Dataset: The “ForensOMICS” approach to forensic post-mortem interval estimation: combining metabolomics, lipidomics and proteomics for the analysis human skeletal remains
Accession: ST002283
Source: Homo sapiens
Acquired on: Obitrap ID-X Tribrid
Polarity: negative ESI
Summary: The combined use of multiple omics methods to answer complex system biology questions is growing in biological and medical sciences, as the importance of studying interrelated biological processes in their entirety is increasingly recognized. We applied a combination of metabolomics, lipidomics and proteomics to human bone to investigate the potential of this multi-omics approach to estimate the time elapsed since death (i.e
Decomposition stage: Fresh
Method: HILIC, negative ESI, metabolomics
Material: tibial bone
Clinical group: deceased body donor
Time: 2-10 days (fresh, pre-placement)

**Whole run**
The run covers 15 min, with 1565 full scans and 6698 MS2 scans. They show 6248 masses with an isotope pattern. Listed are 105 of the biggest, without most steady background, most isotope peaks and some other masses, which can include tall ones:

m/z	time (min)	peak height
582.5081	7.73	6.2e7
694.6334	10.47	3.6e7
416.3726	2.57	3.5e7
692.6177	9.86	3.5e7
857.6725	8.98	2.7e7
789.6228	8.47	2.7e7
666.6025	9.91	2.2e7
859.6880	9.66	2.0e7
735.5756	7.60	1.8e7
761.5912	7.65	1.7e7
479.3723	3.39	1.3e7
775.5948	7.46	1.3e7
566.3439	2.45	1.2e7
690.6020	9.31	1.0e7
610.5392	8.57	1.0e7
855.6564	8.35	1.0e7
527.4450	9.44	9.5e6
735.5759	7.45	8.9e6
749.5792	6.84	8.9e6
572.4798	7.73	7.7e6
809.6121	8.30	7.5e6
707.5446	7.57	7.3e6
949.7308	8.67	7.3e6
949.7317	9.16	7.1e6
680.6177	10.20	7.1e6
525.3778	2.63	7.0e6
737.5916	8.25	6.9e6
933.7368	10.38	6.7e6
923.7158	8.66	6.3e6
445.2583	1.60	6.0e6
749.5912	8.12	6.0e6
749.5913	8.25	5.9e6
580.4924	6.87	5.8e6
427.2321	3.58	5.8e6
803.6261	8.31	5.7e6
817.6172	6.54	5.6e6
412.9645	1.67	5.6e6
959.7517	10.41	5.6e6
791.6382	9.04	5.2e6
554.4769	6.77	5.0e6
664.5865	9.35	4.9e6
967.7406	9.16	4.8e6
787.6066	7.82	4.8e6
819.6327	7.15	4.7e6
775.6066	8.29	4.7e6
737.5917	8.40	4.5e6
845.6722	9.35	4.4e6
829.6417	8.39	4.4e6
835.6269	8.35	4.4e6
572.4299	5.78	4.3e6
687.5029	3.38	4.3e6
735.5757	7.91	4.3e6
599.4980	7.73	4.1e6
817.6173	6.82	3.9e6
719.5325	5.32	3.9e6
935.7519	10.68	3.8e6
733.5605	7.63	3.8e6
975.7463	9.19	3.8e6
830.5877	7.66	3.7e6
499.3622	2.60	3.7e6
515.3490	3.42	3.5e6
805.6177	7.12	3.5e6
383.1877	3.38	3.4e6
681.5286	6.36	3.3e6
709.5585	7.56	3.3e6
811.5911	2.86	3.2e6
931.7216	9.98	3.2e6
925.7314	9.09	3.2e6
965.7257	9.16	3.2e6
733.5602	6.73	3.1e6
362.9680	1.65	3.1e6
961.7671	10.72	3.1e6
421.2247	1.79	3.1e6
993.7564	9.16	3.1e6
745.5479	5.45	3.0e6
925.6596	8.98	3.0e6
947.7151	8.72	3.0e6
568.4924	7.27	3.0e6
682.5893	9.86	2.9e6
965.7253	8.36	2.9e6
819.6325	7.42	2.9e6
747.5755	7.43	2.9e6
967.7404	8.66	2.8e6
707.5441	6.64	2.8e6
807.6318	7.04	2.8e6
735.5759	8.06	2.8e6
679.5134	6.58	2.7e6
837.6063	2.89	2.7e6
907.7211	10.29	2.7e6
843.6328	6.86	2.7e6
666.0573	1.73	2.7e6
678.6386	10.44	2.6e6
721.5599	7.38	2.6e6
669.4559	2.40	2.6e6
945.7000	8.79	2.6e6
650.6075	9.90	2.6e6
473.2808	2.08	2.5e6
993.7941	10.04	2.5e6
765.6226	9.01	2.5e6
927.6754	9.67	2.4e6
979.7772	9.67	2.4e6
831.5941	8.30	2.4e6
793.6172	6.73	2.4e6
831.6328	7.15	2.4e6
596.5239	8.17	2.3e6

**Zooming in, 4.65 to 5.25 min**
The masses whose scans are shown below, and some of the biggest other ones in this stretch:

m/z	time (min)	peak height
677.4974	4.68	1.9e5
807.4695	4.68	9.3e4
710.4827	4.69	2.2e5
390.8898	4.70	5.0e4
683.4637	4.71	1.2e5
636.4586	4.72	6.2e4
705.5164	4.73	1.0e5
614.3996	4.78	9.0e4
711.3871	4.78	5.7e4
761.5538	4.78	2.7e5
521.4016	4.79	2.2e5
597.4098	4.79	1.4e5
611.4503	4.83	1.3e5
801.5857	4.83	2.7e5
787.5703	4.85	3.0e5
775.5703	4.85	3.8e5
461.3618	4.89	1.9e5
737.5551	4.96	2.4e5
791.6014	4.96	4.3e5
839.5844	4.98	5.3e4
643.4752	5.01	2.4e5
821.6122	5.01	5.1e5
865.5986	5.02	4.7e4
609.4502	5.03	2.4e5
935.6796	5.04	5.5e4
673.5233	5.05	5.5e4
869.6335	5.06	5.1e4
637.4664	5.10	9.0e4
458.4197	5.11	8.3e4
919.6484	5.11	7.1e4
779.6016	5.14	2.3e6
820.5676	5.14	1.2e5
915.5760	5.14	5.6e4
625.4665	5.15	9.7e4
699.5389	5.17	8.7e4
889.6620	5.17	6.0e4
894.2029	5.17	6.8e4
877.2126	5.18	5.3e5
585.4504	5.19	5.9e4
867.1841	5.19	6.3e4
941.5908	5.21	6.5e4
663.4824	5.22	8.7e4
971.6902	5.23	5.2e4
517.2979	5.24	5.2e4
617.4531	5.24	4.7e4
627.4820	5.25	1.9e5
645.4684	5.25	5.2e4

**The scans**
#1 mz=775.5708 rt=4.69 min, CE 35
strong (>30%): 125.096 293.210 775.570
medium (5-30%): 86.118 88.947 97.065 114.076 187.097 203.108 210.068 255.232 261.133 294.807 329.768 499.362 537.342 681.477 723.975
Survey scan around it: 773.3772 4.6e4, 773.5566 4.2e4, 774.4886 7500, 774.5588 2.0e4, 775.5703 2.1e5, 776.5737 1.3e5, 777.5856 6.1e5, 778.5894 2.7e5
Likely formula C46H80O9 ([M-H]-, ion C46H79O9-).
Peak assignments: 97.065: C6H9O- | 125.096: C8H13O- | 187.097: C9H15O4- | 210.068: C14H10O2-• | 255.232: C16H31O2- | 261.133: C12H21O6- | 293.210: C18H29O3- | 499.362: C28H51O7- | 537.342: C30H49O8- | 775.570: C46H79O9- (precursor)

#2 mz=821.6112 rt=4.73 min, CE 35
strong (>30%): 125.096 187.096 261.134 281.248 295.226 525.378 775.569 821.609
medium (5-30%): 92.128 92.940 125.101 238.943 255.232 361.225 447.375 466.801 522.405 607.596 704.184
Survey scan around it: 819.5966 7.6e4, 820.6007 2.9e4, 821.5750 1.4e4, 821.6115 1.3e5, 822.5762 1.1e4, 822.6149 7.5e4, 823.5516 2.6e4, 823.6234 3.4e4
Ion formula probably C48H85O10-. A better scan would help confirm this.
Peak assignments: 125.096: C8H13O- | 187.096: C9H15O4- | 255.232: C16H31O2- | 261.134: C12H21O6- | 281.248: C18H33O2- | 295.226: C18H31O3- | 525.378: C30H53O7- | 775.569: C46H79O9- (C2H6O lost) | 821.609: C48H85O10- (precursor)

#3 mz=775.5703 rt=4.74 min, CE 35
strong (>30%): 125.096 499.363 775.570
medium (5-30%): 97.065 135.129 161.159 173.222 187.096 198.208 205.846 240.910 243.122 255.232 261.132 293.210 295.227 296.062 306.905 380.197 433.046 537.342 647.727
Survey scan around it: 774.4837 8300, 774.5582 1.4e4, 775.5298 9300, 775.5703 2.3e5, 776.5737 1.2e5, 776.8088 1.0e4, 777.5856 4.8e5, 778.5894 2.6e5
Likely formula C46H80O9 ([M-H]-, ion C46H79O9-).
Peak assignments: 97.065: C6H9O- | 125.096: C8H13O- | 187.096: C9H15O4- | 243.122: C12H19O5- | 255.232: C16H31O2- | 261.132: C12H21O6- | 293.210: C18H29O3- | 295.227: C18H31O3- | 380.197: C24H28O4-• | 499.363: C28H51O7- | 537.342: C30H49O8- | 775.570: C46H79O9- (precursor)

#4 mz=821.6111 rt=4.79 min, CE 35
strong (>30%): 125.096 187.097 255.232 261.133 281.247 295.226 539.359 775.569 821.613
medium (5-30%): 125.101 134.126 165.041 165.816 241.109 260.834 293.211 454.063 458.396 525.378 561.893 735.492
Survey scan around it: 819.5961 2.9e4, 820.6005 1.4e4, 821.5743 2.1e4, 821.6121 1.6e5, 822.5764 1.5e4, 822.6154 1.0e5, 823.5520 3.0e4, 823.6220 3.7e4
Composition C48H85O10-; not identified further.
Peak assignments: 125.096: C8H13O- | 187.097: C9H15O4- | 255.232: C16H31O2- | 261.133: C12H21O6- | 281.247: C18H33O2- | 293.211: C18H29O3- | 295.226: C18H31O3- | 525.378: C30H53O7- | 775.569: C46H79O9- (C2H6O lost) | 821.613: C48H85O10- (precursor)

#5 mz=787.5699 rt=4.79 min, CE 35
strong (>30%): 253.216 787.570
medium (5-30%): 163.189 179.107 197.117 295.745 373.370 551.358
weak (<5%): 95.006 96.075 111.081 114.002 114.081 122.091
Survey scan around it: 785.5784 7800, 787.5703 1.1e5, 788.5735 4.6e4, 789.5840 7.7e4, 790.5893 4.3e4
Ion formula probably C45H80NaO9-. This ion alone may not settle the call.
Peak assignments: 111.081: C7H11O- | 179.107: C11H15O2- | 197.117: C11H17O3- | 253.216: C16H29O2- | 787.570: C45H80NaO9- (precursor)

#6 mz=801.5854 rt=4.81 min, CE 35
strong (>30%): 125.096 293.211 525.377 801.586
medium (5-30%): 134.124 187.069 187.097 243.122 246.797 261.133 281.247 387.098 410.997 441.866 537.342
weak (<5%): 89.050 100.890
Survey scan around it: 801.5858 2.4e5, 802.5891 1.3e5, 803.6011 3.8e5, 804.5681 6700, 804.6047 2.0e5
Ion formula probably C48H81O9-.
Peak assignments: 125.096: C8H13O- | 187.097: C9H15O4- | 243.122: C12H19O5- | 261.133: C12H21O6- | 281.247: C18H33O2- | 293.211: C18H29O3- | 525.377: C30H53O7- | 537.342: C30H49O8- | 801.586: C48H81O9- (precursor)

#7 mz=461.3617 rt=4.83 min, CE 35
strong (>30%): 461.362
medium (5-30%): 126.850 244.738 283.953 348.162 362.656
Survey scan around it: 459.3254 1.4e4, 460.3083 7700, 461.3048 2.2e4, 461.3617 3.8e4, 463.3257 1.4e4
Ion formula probably C29H49O4-. A better scan would help confirm this.

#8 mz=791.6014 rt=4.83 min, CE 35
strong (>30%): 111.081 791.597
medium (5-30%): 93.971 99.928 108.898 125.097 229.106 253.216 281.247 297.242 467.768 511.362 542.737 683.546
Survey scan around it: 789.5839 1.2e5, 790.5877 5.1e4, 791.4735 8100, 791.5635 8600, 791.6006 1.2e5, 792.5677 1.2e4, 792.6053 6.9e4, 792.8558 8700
Ion formula probably C47H83O9-. A better scan would help confirm this.
Peak assignments: 111.081: C7H11O- | 125.097: C8H13O- | 253.216: C16H29O2- | 281.247: C18H33O2- | 297.242: C18H33O3- | 511.362: C29H51O7- | 791.597: C47H83O9- (precursor)

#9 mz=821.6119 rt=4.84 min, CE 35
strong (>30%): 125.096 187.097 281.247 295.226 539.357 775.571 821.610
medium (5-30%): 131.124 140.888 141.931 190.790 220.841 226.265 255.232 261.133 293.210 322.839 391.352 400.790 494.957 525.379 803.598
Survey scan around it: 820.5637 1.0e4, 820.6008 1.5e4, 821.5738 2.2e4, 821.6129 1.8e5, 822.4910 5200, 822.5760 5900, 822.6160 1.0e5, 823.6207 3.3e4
Composition C48H85O10-; not identified further.
Peak assignments: 125.096: C8H13O- | 187.097: C9H15O4- | 255.232: C16H31O2- | 261.133: C12H21O6- | 281.247: C18H33O2- | 293.210: C18H29O3- | 295.226: C18H31O3- | 539.357: C30H51O8- | 775.571: C46H79O9- (C2H6O lost) | 803.598: C48H83O9- (H2O lost) | 821.610: C48H85O10- (precursor)

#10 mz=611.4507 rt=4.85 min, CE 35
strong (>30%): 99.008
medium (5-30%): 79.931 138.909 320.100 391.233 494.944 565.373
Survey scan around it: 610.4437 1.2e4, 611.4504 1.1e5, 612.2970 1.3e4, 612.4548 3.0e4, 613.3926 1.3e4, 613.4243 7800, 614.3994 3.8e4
Ion formula probably C35H63O8-.
Peak assignments: 99.008: C4H3O3- | 391.233: C19H35O8-

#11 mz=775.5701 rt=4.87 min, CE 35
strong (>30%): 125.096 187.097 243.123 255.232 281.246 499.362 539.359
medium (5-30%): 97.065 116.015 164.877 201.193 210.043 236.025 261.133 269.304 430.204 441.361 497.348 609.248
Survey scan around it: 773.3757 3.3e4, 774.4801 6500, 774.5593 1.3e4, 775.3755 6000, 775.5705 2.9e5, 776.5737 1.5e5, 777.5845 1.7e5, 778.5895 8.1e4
Likely formula C46H80O9 ([M-H]-, ion C46H79O9-). A better scan would help confirm this.
Peak assignments: 97.065: C6H9O- | 125.096: C8H13O- | 187.097: C9H15O4- | 243.123: C12H19O5- | 255.232: C16H31O2- | 261.133: C12H21O6- | 499.362: C28H51O7-

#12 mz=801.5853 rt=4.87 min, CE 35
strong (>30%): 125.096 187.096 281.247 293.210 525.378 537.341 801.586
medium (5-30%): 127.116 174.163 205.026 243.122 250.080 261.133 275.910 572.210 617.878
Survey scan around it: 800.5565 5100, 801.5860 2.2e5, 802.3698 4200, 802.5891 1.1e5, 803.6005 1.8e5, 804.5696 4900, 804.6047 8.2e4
Ion formula probably C48H81O9-.
Peak assignments: 125.096: C8H13O- | 187.096: C9H15O4- | 243.122: C12H19O5- | 261.133: C12H21O6- | 281.247: C18H33O2- | 293.210: C18H29O3- | 525.378: C30H53O7- | 537.341: C30H49O8- | 801.586: C48H81O9- (precursor)

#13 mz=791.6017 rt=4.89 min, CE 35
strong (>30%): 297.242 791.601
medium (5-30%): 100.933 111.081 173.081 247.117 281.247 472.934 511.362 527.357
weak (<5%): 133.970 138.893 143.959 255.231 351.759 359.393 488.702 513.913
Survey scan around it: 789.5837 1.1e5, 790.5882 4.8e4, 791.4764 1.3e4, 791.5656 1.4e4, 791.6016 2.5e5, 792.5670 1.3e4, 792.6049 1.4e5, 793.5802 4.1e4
Ion formula probably C47H83O9-.
Peak assignments: 111.081: C7H11O- | 173.081: C8H13O4- | 247.117: C11H19O6- | 255.231: C16H31O2- | 281.247: C18H33O2- | 297.242: C18H33O3- | 511.362: C29H51O7- | 527.357: C29H51O8- | 791.601: C47H83O9- (precursor)

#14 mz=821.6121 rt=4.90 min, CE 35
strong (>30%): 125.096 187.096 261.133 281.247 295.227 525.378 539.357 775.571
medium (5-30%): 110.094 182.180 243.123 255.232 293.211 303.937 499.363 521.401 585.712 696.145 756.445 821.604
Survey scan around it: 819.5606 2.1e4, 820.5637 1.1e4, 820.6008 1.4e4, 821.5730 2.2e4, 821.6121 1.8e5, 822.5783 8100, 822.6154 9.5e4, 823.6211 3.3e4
Composition C48H85O10-; not identified further.
Peak assignments: 125.096: C8H13O- | 187.096: C9H15O4- | 243.123: C12H19O5- | 255.232: C16H31O2- | 261.133: C12H21O6- | 281.247: C18H33O2- | 293.211: C18H29O3- | 295.227: C18H31O3- | 525.378: C30H53O7- | 539.357: C30H51O8- | 775.571: C46H79O9- (C2H6O lost) | 821.604: C48H85O10- (precursor)

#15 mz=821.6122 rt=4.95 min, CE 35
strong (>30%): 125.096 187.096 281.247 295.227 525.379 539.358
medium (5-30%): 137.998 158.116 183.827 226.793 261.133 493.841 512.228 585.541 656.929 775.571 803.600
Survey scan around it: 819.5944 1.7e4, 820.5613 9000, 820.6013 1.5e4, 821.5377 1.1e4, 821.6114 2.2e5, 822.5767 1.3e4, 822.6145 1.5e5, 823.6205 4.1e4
Composition C48H85O10-; not identified further.
Peak assignments: 125.096: C8H13O- | 187.096: C9H15O4- | 261.133: C12H21O6- | 281.247: C18H33O2- | 295.227: C18H31O3- | 539.358: C30H51O8- | 775.571: C46H79O9- (C2H6O lost) | 803.600: C48H83O9- (H2O lost)

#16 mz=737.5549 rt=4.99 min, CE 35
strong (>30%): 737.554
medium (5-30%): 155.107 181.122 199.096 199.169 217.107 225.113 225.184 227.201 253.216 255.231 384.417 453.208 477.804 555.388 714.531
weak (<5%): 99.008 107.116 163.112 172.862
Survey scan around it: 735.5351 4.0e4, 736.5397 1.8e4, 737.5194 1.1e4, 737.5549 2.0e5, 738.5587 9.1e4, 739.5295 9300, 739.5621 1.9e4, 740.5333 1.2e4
Ion formula probably C43H77O9-.
Peak assignments: 99.008: C4H3O3- | 155.107: C9H15O2- | 163.112: C11H15O- | 181.122: C11H17O2- | 199.096: C10H15O4- | 199.169: C12H23O2- | 217.107: C10H17O5- | 225.113: C12H17O4- | 225.184: C14H25O2- | 227.201: C14H27O2- | 253.216: C16H29O2- | 255.231: C16H31O2- | 555.388: C31H55O8- | 737.554: C43H77O9- (precursor)

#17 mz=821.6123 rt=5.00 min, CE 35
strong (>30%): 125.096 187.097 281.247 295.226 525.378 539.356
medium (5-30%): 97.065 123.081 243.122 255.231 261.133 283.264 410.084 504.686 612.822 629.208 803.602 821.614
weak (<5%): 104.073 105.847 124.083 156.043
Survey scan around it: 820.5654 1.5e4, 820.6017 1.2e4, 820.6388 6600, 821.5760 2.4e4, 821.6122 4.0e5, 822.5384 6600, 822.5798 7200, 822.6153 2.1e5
Composition C48H85O10-; not identified further.
Peak assignments: 97.065: C6H9O- | 123.081: C8H11O- | 125.096: C8H13O- | 187.097: C9H15O4- | 243.122: C12H19O5- | 255.231: C16H31O2- | 261.133: C12H21O6- | 281.247: C18H33O2- | 295.226: C18H31O3- | 525.378: C30H53O7- | 539.356: C30H51O8- | 803.602: C48H83O9- (H2O lost) | 821.614: C48H85O10- (precursor)

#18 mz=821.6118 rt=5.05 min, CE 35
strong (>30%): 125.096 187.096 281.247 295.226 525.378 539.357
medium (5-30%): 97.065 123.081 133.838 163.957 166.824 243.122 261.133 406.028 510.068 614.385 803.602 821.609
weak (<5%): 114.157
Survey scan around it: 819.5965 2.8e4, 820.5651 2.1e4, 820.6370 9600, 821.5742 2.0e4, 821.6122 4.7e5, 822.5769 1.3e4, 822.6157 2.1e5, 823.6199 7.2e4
Composition C48H85O10-; not identified further.
Peak assignments: 97.065: C6H9O- | 123.081: C8H11O- | 125.096: C8H13O- | 187.096: C9H15O4- | 243.122: C12H19O5- | 261.133: C12H21O6- | 281.247: C18H33O2- | 295.226: C18H31O3- | 525.378: C30H53O7- | 539.357: C30H51O8- | 803.602: C48H83O9- (H2O lost) | 821.609: C48H85O10- (precursor)

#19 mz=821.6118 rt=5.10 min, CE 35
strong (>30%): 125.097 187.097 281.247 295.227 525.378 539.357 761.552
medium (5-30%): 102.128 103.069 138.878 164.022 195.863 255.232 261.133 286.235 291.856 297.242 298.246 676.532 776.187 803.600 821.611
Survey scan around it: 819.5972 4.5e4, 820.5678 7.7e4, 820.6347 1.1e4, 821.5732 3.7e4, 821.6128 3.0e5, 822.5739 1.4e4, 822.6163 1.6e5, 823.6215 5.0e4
Composition C48H85O10-; not identified further.
Peak assignments: 125.097: C8H13O- | 187.097: C9H15O4- | 255.232: C16H31O2- | 261.133: C12H21O6- | 281.247: C18H33O2- | 295.227: C18H31O3- | 297.242: C18H33O3- | 525.378: C30H53O7- | 539.357: C30H51O8- | 761.552: C45H77O9- (C3H8O lost) | 803.600: C48H83O9- (H2O lost) | 821.611: C48H85O10- (precursor)

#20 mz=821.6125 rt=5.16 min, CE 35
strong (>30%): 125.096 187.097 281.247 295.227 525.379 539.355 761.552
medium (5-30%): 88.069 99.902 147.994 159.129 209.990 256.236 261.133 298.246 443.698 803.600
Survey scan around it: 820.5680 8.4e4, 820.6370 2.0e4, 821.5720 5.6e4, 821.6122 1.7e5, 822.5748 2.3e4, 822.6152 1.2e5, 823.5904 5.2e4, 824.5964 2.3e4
Composition C48H85O10-; not identified further.
Peak assignments: 125.096: C8H13O- | 187.097: C9H15O4- | 261.133: C12H21O6- | 281.247: C18H33O2- | 295.227: C18H31O3- | 539.355: C30H51O8- | 761.552: C45H77O9- (C3H8O lost) | 803.600: C48H83O9- (H2O lost)

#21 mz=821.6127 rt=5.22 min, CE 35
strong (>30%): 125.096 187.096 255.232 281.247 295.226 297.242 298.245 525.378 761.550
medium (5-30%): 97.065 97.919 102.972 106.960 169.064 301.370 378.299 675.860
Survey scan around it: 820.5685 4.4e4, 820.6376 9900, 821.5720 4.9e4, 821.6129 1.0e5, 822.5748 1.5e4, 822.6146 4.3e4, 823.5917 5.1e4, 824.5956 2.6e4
Ion formula probably C48H85O10-. A better scan would help confirm this.
Peak assignments: 97.065: C6H9O- | 125.096: C8H13O- | 169.064: C12H9O- | 187.096: C9H15O4- | 255.232: C16H31O2- | 281.247: C18H33O2- | 295.226: C18H31O3- | 297.242: C18H33O3- | 525.378: C30H53O7-

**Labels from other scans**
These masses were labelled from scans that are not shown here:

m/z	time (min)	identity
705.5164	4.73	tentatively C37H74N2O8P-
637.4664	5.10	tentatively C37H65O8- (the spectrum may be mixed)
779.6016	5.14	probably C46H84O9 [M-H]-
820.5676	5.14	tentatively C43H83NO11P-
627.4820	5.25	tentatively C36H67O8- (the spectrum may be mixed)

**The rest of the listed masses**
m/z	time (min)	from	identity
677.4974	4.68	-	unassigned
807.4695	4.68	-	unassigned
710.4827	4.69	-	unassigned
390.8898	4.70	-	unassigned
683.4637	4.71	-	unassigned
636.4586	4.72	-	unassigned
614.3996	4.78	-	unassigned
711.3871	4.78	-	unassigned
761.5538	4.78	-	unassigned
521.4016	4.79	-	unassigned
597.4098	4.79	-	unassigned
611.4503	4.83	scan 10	tentatively C35H63O8-
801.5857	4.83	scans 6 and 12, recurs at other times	tentatively C48H81O9- (perhaps background, or a peak's tail)
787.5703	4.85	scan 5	tentatively C45H80NaO9-
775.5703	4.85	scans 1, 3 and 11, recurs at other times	probably C46H80O9 [M-H]- (perhaps background, or a peak's tail)
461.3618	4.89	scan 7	tentatively C29H49O4-
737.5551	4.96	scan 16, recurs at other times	tentatively C43H77O9- (perhaps background, or a peak's tail)
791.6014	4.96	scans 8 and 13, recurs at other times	tentatively C47H83O9- (perhaps background, or a peak's tail)
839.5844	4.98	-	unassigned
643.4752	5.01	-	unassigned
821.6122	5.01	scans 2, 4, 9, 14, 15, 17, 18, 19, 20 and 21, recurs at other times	tentatively C48H85O10- (perhaps background, or a peak's tail)
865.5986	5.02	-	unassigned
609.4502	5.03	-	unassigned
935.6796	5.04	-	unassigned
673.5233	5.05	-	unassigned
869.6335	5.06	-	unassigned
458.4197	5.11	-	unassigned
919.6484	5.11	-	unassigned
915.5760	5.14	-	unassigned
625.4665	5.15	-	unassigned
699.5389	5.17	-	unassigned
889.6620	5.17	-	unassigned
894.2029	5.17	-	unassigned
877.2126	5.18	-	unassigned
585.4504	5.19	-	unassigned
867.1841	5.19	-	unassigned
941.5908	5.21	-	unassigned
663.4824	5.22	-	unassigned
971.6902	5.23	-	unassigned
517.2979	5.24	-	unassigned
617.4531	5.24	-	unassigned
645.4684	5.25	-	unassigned